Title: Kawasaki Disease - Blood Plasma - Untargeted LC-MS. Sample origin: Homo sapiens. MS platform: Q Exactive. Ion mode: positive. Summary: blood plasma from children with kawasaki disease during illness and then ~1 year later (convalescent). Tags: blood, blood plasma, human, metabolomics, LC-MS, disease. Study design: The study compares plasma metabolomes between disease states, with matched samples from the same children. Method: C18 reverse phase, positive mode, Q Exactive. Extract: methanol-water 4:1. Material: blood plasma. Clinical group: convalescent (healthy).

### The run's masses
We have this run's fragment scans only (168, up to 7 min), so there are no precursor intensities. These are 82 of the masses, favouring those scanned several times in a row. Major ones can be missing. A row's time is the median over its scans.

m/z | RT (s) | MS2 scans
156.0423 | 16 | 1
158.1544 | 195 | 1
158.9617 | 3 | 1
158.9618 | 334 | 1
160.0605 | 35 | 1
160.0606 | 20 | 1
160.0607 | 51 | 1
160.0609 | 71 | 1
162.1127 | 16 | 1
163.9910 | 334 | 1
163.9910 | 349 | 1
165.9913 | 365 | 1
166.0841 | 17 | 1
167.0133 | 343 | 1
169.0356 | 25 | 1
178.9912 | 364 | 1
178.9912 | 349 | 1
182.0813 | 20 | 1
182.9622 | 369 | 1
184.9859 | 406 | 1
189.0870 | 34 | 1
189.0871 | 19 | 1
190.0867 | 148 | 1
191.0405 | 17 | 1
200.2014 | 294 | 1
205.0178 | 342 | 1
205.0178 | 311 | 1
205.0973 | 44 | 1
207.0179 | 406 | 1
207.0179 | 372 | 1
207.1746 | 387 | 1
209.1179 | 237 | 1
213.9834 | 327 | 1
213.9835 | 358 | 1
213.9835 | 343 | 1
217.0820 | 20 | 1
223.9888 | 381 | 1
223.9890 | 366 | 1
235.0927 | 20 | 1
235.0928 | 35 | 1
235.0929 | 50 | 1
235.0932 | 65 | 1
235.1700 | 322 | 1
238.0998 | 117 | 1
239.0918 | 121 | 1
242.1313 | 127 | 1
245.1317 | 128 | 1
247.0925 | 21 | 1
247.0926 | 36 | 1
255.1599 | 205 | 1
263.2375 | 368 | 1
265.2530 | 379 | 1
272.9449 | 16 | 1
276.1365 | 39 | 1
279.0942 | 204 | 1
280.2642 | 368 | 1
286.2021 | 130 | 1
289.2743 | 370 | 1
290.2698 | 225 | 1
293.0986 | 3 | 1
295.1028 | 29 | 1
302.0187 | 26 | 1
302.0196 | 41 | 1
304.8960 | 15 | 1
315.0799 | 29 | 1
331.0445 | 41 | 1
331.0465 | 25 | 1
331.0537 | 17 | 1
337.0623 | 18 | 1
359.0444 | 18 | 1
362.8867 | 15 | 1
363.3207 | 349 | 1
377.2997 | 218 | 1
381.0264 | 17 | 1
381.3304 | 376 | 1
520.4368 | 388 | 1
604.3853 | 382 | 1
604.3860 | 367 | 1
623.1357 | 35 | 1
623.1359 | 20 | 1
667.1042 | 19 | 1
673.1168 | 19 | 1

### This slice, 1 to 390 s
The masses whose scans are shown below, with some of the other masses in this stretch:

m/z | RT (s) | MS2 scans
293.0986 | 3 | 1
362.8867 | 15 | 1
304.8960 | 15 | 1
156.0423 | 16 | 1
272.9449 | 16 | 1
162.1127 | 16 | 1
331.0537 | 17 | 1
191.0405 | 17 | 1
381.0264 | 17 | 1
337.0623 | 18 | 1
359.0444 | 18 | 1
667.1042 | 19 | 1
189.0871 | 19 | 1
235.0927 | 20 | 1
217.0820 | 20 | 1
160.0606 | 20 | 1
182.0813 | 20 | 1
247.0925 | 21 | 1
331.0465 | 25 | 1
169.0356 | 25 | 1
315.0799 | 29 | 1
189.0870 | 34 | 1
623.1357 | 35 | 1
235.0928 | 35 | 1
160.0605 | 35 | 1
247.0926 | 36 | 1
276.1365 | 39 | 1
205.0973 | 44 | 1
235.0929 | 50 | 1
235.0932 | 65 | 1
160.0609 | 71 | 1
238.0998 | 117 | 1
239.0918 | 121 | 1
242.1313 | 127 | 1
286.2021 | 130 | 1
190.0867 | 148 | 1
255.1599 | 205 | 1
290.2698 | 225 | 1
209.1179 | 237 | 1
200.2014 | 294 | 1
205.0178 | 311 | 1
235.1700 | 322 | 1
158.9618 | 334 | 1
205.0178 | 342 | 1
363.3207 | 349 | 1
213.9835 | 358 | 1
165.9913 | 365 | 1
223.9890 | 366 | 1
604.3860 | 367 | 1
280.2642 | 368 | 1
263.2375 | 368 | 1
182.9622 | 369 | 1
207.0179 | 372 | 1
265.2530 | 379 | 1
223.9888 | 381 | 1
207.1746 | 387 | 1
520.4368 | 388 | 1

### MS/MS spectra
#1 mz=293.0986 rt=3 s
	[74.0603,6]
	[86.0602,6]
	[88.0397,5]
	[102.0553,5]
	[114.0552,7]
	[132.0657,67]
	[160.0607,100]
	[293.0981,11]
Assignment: [M+H]+, C10H16N2O8, O=C(O)CN(CCN(CC(=O)O)CC(=O)O)CC(=O)O, EDTA [level 2]. Compound class: Organic acids and derivatives / Carboxylic acids and derivatives.
Annotated peaks: 74.0603 C3H8NO+ | 86.0602 C4H8NO+ | 88.0397 C3H6NO2+ | 102.0553 C4H8NO2+ | 114.0552 C5H8NO2+ | 132.0657 C5H10NO3+ | 160.0607 C6H10NO4+ from *CCN(CC(=O)O)CC(=O)O | 293.0981 precursor

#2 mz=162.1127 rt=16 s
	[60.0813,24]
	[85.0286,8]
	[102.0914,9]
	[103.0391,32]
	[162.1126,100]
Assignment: The ion is C7H16NO3+. Confidence 1.00.
Annotated peaks: 60.0813 C3H10N+ | 85.0286 C4H5O2+ | 102.0914 C5H12NO+ (loss of C2H4O2) | 103.0391 C4H7O3+ (loss of C3H9N) | 162.1126 precursor

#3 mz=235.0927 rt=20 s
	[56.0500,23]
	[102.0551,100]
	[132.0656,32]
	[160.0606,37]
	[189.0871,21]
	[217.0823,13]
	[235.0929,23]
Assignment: Likely Ethylenediaminetriacetic acid, O=C(O)CNCCN(CC(=O)O)CC(=O)O (C8H14N2O6, [M+H]+). Confidence 0.71. Class: Carboxylic acids and derivatives.
Candidates for C8H14N2O6 [M+H]+, with the chance of each: 0.71 Ethylenediaminetriacetic acid, O=C(O)CNCCN(CC(=O)O)CC(=O)O | 0.29 something else
Annotated peaks: 56.0500 C3H6N+ | 102.0551 C4H8NO2+ from *CCNCC(=O)O | 132.0656 C5H10NO3+ | 160.0606 C6H10NO4+ from *CCN(CC(=O)O)CC(=O)O | 189.0871 C7H13N2O4+ (loss of CH2O2) | 217.0823 C8H13N2O5+ (loss of H2O) | 235.0929 precursor

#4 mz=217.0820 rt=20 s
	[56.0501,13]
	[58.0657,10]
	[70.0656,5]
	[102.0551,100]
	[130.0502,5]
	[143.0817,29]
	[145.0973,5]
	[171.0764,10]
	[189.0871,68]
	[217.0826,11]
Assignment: Appears at about the same time as scan 3, and together they fit one molecule, C8H14N2O6, as [M+H]+ there and [M+H-H2O]+ here. So this ion is probably C8H13N2O5+.
Candidates, with the chance of each: 0.29 2-[4-(carboxymethyl)-3-oxopiperazin-1-yl]acetic acid, O=C(O)CN1CCN(CC(=O)O)C(=O)C1 as [M+H]+ | 0.18 Ethylenediaminetriacetic acid, O=C(O)CNCCN(CC(=O)O)CC(=O)O as [M+H-H2O]+ | 0.53 something else
Annotated peaks: 56.0501 C3H6N+ | 58.0657 C3H8N+ | 70.0656 C4H8N+ | 102.0551 C4H8NO2+ | 130.0502 C5H8NO3+ (loss of C3H5NO2) | 143.0817 C6H11N2O2+ (loss of C2H2O3) | 145.0973 C6H13N2O2+ (loss of C2O3) | 171.0764 C7H11N2O3+ (loss of CH2O2) | 189.0871 C7H13N2O4+ (loss of CO) | 217.0826 precursor

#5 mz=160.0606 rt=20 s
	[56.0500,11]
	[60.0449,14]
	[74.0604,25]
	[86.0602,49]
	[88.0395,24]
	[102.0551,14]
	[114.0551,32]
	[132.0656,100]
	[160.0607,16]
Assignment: The ion is C6H10NO4+. Confidence 1.00. Class: Carboxylic acids and derivatives.
Annotated peaks: 56.0500 C3H6N+ | 60.0449 C2H6NO+ | 74.0604 C3H8NO+ (loss of C3H2O3) | 86.0602 C4H8NO+ (loss of C2H2O3) | 88.0395 C3H6NO2+ (loss of C3H4O2) | 102.0551 C4H8NO2+ (loss of C2H2O2) | 114.0551 C5H8NO2+ (loss of CH2O2) | 132.0656 C5H10NO3+ (loss of CO) | 160.0607 precursor

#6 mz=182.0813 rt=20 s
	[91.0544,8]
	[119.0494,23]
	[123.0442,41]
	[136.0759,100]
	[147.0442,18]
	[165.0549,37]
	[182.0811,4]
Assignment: Neutral formula C9H11NO3 ([M+H]+); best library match Tyrosine, SMILES NC(Cc1ccc(O)cc1)C(=O)O. (Carboxylic acids and derivatives).
Annotated peaks: 91.0544 C7H7+ (loss of C2H5NO3) | 119.0494 C8H7O+ (loss of CH5NO2) | 123.0442 C7H7O2+ (loss of C2H5NO) | 136.0759 C8H10NO+ (loss of CH2O2) | 147.0442 C9H7O2+ (loss of H2O + NH3) | 165.0549 C9H9O3+ (loss of NH3) | 182.0811 precursor

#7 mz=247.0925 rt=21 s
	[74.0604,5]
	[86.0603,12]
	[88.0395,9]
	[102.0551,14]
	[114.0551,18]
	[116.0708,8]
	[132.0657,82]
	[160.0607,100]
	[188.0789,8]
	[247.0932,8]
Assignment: The ion is C9H15N2O6+. Confidence 1.00. Class: Carboxylic acids and derivatives.
Candidates, with the chance of each: 0.17 O=C(O)CN(CO)CCN(CC(=O)O)CC(=O)O as [M+H-H2O]+ | 0.06 C=[N+](CCN(CC(=O)O)CC(=O)O)CC(=O)O as [M]+ | 0.77 something else
Annotated peaks: 74.0604 C3H8NO+ | 86.0603 C4H8NO+ | 88.0395 C3H6NO2+ | 102.0551 C4H8NO2+ | 114.0551 C5H8NO2+ | 116.0708 C5H10NO2+ | 132.0657 C5H10NO3+ | 160.0607 C6H10NO4+ (loss of C3H5NO2) | 247.0932 precursor

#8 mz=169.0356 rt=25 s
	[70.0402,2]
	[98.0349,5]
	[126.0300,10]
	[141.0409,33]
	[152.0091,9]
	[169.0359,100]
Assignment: Uric acid, C5H4N4O3, [M+H]+, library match (level 2). SMILES O=c1[nH]c(=O)c2[nH]c(=O)[nH]c2[nH]1 No standard was run, so an isomer is possible. Belongs to Imidazopyrimidines.
Annotated peaks: 98.0349 C3H4N3O+ (loss of C2HNO2) | 126.0300 C4H4N3O2+ (loss of HNCO) | 141.0409 C4H5N4O2+ (loss of CO) | 169.0359 precursor

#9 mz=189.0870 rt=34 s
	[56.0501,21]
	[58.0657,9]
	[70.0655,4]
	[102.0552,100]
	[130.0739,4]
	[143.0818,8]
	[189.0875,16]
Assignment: The ion is C7H13N2O4+. Confidence 1.00. Class: Carboxylic acids and derivatives. Possibly formed in the source.
Annotated peaks: 56.0501 C3H6N+ | 58.0657 C3H8N+ | 70.0655 C4H8N+ | 102.0552 C4H8NO2+ (loss of C3H5NO2) | 143.0818 C6H11N2O2+ (loss of CH2O2) | 189.0875 precursor

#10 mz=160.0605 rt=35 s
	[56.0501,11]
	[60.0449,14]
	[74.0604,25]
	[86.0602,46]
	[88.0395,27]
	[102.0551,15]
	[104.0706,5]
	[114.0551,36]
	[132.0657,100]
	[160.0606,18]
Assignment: The ion is C6H10NO4+. Confidence 1.00. Class: Carboxylic acids and derivatives. Possibly formed in the source.
Annotated peaks: 56.0501 C3H6N+ | 60.0449 C2H6NO+ | 74.0604 C3H8NO+ (loss of C3H2O3) | 86.0602 C4H8NO+ (loss of C2H2O3) | 88.0395 C3H6NO2+ (loss of C3H4O2) | 102.0551 C4H8NO2+ (loss of C2H2O2) | 104.0706 C4H10NO2+ (loss of C2O2) | 114.0551 C5H8NO2+ (loss of CH2O2) | 132.0657 C5H10NO3+ (loss of CO) | 160.0606 precursor

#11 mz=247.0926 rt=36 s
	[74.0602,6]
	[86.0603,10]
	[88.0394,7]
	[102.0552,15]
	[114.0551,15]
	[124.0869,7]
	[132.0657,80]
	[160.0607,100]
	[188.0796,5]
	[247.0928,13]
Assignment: The ion is C9H15N2O6+. Confidence 1.00. Class: Carboxylic acids and derivatives.
Candidates, with the chance of each: 0.17 O=C(O)CN(CO)CCN(CC(=O)O)CC(=O)O as [M+H-H2O]+ | 0.06 C=[N+](CCN(CC(=O)O)CC(=O)O)CC(=O)O as [M]+ | 0.77 something else
Annotated peaks: 74.0602 C3H8NO+ | 86.0603 C4H8NO+ | 88.0394 C3H6NO2+ | 102.0552 C4H8NO2+ | 114.0551 C5H8NO2+ | 132.0657 C5H10NO3+ | 160.0607 C6H10NO4+ (loss of C3H5NO2) | 247.0928 precursor

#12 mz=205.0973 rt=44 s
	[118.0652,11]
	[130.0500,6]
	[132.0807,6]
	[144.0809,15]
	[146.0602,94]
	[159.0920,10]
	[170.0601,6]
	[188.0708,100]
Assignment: [M+H]+, C11H12N2O2, NC(Cc1c[nH]c2ccccc12)C(=O)O, Tryptophan [level 2] The spectrum does not separate it from O=C(O)CNCc1c[nH]c2ccccc12. (Indoles and derivatives).
Annotated peaks: 118.0652 C8H8N+ (loss of C3H5NO2) | 132.0807 C9H10N+ (loss of C2H3NO2) | 144.0809 C10H10N+ (loss of CH3NO2) | 146.0602 C9H8NO+ (loss of C2H5NO) | 159.0920 C10H11N2+ (loss of CH2O2) | 170.0601 C11H8NO+ (loss of H2O + NH3) | 188.0708 C11H10NO2+ (loss of NH3)

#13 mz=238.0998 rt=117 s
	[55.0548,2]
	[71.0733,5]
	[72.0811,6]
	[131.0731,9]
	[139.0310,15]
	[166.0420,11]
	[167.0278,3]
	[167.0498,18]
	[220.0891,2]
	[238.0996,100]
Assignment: Neutral formula C13H18ClNO2 ([M+H-H2O]+); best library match Radafaxine, SMILES CC1NC(C)(C)COC1(O)c1cccc(Cl)c1. Compound class: Oxazinanes.
Annotated peaks: 55.0548 C4H7+ | 72.0811 C4H10N+ | 131.0731 C9H9N+• | 139.0310 C8H8Cl+ (loss of C5H9NO) | 166.0420 C9H9ClN+ (loss of C4H8O) | 167.0498 C9H10ClN+• | 220.0891 C13H15ClN+ (loss of H2O) | 238.0996 precursor

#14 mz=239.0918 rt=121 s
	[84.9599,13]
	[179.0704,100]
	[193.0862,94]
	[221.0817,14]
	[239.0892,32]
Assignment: C12H15O5+; most likely C12H14O5 as [M+H]+. No structure assigned. Confidence 0.96.
Candidates for C12H14O5 [M+H]+, with the chance of each: 0.21 3-carboxy-4-methyl-5-propylene-2-furanpropanoic acid, CC=Cc1oc(CCC(=O)O)c(C(=O)O)c1C | 0.04 3,4-dimethyl-5-carboxyethyl-2-furanacrylic acid, Cc1c(C=CC(=O)O)oc(CCC(=O)O)c1C | 0.75 something else
Annotated peaks: 179.0704 C10H11O3+ (loss of C2H4O2) | 193.0862 C11H13O3+ (loss of CH2O2) | 221.0817 C12H13O4+ (loss of H2O) | 239.0892 precursor

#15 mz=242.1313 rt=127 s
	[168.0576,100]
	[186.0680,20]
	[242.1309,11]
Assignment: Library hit: threo-Dihydrobupropion; C13H20ClNO; [M+H]+; CC(NC(C)(C)C)C(O)c1cccc(Cl)c1. Belongs to Benzenoids > Benzene and substituted derivatives.
Annotated peaks: 168.0576 C9H11ClN+ (loss of C4H10O) | 186.0680 C9H13ClNO+ from *NC(C)C(O)c1cccc(Cl)c1 | 242.1309 precursor

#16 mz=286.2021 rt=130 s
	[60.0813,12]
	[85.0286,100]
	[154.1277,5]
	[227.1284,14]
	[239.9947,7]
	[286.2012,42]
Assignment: Fragments are those of a acylcarnitine. Mass fits CAR 8:1, C15H27NO4, as [M+H]+.
Annotated peaks: 60.0813 C3H10N+ | 85.0286 C4H5O2+ | 227.1284 C12H19O4+ (loss of C3H9N) | 286.2012 precursor

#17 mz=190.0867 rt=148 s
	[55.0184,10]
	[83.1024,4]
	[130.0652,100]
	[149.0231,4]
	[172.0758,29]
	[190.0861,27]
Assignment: C11H12NO2+; most likely C11H11NO2 as [M+H]+. No structure assigned. Confidence 0.98. Class: Indoles and derivatives.
Candidates for C11H11NO2 [M+H]+, with the chance of each: 0.44 Indole-3-propionic acid, O=C(O)CCc1c[nH]c2ccccc12 | 0.56 something else
Annotated peaks: 55.0184 C3H3O+ | 130.0652 C9H8N+ (loss of C2H4O2) | 172.0758 C11H10NO+ (loss of H2O) | 190.0861 precursor

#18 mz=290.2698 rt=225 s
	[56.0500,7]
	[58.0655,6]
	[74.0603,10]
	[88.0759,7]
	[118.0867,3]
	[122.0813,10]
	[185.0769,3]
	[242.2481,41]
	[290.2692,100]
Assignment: The ion is C16H36NO3+. Confidence 0.99. Class: Organonitrogen compounds.
Annotated peaks: 56.0500 C3H6N+ | 58.0655 C3H8N+ | 74.0603 C3H8NO+ | 88.0759 C4H10NO+ | 118.0867 C5H12NO2+ | 122.0813 C4H12NO3+ | 242.2481 C15H32NO+ (loss of CH4O2) | 290.2692 precursor

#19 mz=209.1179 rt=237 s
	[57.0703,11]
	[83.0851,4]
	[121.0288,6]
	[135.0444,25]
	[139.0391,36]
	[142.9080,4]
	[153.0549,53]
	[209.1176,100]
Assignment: The ion is C12H17O3+. Confidence 1.00.
Annotated peaks: 57.0703 C4H9+ | 83.0851 C6H11+ | 121.0288 C7H5O2+ (loss of C5H12O) | 135.0444 C8H7O2+ (loss of C4H10O) | 139.0391 C7H7O3+ (loss of C5H10) | 153.0549 C8H9O3+ (loss of C4H8) | 209.1176 precursor

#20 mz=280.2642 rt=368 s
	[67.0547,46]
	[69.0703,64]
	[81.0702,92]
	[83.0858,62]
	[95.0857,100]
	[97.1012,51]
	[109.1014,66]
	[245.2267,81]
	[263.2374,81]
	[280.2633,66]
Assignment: Tentatively the lipid FA 18:2 amide (C18H33NO, [M+H]+). Confidence 0.66.
Annotated peaks: 67.0547 C5H7+ | 69.0703 C5H9+ | 81.0702 C6H9+ | 83.0858 C6H11+ | 95.0857 C7H11+ | 97.1012 C7H13+ | 109.1014 C8H13+ | 245.2267 C18H29+ (loss of H2O + NH3) | 263.2374 C18H31O+ (loss of NH3) | 280.2633 precursor

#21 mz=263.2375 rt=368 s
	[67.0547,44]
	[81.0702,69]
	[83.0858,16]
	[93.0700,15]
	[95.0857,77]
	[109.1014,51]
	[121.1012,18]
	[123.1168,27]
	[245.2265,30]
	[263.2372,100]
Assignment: Appears at about the same time as scan 20, and the two masses fit one molecule, C18H33NO, as [M+H]+ there and [M+H-NH3]+ here. So this ion is probably C18H31O+.
Annotated peaks: 67.0547 C5H7+ | 81.0702 C6H9+ | 83.0858 C6H11+ | 93.0700 C7H9+ | 95.0857 C7H11+ | 109.1014 C8H13+ | 121.1012 C9H13+ | 123.1168 C9H15+ | 245.2265 C18H29+ (loss of H2O) | 263.2372 precursor

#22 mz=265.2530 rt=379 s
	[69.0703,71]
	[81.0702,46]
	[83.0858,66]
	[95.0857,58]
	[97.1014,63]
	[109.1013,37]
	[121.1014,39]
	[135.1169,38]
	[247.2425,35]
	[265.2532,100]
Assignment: Lipid FA 18:1 (C18H34O2, [M+H-H2O]+), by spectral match. (fatty acid).
Annotated peaks: 69.0703 C5H9+ | 81.0702 C6H9+ | 83.0858 C6H11+ | 95.0857 C7H11+ | 97.1014 C7H13+ | 109.1013 C8H13+ | 121.1014 C9H13+ | 135.1169 C10H15+ | 247.2425 C18H31+ (loss of H2O) | 265.2532 precursor

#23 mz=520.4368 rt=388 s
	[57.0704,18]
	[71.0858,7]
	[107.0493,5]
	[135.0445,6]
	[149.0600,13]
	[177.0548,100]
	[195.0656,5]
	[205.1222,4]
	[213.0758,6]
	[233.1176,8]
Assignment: C32H58NO4+; most likely C32H54O4 as [M+NH4]+. No structure assigned. Confidence 0.97.
Annotated peaks: 57.0704 C4H9+ | 71.0858 C5H11+ | 107.0493 C7H7O+ | 135.0445 C8H7O2+ | 149.0600 C9H9O2+ | 177.0548 C10H9O3+ | 195.0656 C10H11O4+ | 205.1222 C13H17O2+ | 233.1176 C14H17O3+

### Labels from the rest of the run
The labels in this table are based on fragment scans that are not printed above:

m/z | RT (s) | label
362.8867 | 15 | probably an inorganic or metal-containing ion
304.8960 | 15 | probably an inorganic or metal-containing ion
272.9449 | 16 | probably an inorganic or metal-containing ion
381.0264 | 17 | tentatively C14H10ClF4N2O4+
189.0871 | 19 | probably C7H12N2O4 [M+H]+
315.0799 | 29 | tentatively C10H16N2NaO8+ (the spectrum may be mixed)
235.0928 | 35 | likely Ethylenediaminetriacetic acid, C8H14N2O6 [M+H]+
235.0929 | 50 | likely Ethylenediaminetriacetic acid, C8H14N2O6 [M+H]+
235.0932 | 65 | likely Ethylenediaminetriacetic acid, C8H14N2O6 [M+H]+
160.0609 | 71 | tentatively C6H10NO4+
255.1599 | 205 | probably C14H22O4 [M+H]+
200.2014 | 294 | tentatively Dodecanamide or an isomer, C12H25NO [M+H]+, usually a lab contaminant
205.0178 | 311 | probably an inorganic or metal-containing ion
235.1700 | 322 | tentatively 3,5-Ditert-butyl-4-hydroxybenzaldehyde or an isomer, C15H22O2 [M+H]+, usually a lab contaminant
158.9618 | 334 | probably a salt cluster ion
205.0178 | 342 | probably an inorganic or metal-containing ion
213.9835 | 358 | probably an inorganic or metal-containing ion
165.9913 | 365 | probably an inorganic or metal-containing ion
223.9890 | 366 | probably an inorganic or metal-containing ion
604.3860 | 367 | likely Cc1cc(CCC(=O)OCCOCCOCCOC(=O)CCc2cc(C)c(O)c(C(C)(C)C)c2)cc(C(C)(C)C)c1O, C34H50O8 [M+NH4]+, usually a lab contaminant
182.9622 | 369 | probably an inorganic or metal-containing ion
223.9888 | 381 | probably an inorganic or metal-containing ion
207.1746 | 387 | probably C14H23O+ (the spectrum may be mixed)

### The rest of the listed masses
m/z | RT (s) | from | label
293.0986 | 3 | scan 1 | putatively EDTA, C10H16N2O8 [M+H]+, usually a lab contaminant
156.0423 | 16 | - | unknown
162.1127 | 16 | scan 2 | C7H16NO3+
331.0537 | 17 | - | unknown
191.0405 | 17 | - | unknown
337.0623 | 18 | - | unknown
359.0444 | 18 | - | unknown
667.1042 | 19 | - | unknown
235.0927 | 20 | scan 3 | likely Ethylenediaminetriacetic acid, C8H14N2O6 [M+H]+
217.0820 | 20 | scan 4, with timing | probably [M+H-H2O]+ of the molecule that gives 235.0927 (likely Ethylenediaminetriacetic acid)
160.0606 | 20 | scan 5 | C6H10NO4+
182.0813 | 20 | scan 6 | putatively Tyrosine, C9H11NO3 [M+H]+
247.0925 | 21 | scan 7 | C9H15N2O6+
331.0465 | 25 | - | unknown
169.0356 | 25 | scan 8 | putatively Uric acid, C5H4N4O3 [M+H]+
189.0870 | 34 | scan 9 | C7H13N2O4+
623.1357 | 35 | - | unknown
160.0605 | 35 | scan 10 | C6H10NO4+
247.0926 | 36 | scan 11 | C9H15N2O6+
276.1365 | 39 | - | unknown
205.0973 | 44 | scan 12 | putatively Tryptophan or an isomer, C11H12N2O2 [M+H]+
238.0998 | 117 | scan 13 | putatively Radafaxine, C13H18ClNO2 [M+H-H2O]+
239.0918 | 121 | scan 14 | probably C12H14O5 [M+H]+
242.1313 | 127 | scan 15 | putatively threo-Dihydrobupropion, C13H20ClNO [M+H]+
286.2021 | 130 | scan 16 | CAR 8:1, C15H27NO4 [M+H]+
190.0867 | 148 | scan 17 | probably C11H11NO2 [M+H]+
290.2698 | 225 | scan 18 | C16H36NO3+
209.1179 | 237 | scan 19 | C12H17O3+
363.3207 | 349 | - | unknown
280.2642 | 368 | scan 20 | tentatively FA 18:2 amide, C18H33NO [M+H]+
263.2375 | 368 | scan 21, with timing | probably [M+H-NH3]+ of the molecule that gives 280.2642 (tentatively FA 18:2 amide)
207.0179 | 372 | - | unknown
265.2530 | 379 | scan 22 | putatively FA 18:1, C18H34O2 [M+H-H2O]+
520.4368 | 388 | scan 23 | probably C32H54O4 [M+NH4]+

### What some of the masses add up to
- At 20 s, 2 masses probably come from one molecule, likely Ethylenediaminetriacetic acid (C8H14N2O6): 235.0927 [M+H]+ and 217.0820 [M+H-H2O]+.
- At 368 s, 2 masses probably come from one molecule, tentatively FA 18:2 amide (C18H33NO): 280.2642 [M+H]+ and 263.2375 [M+H-NH3]+.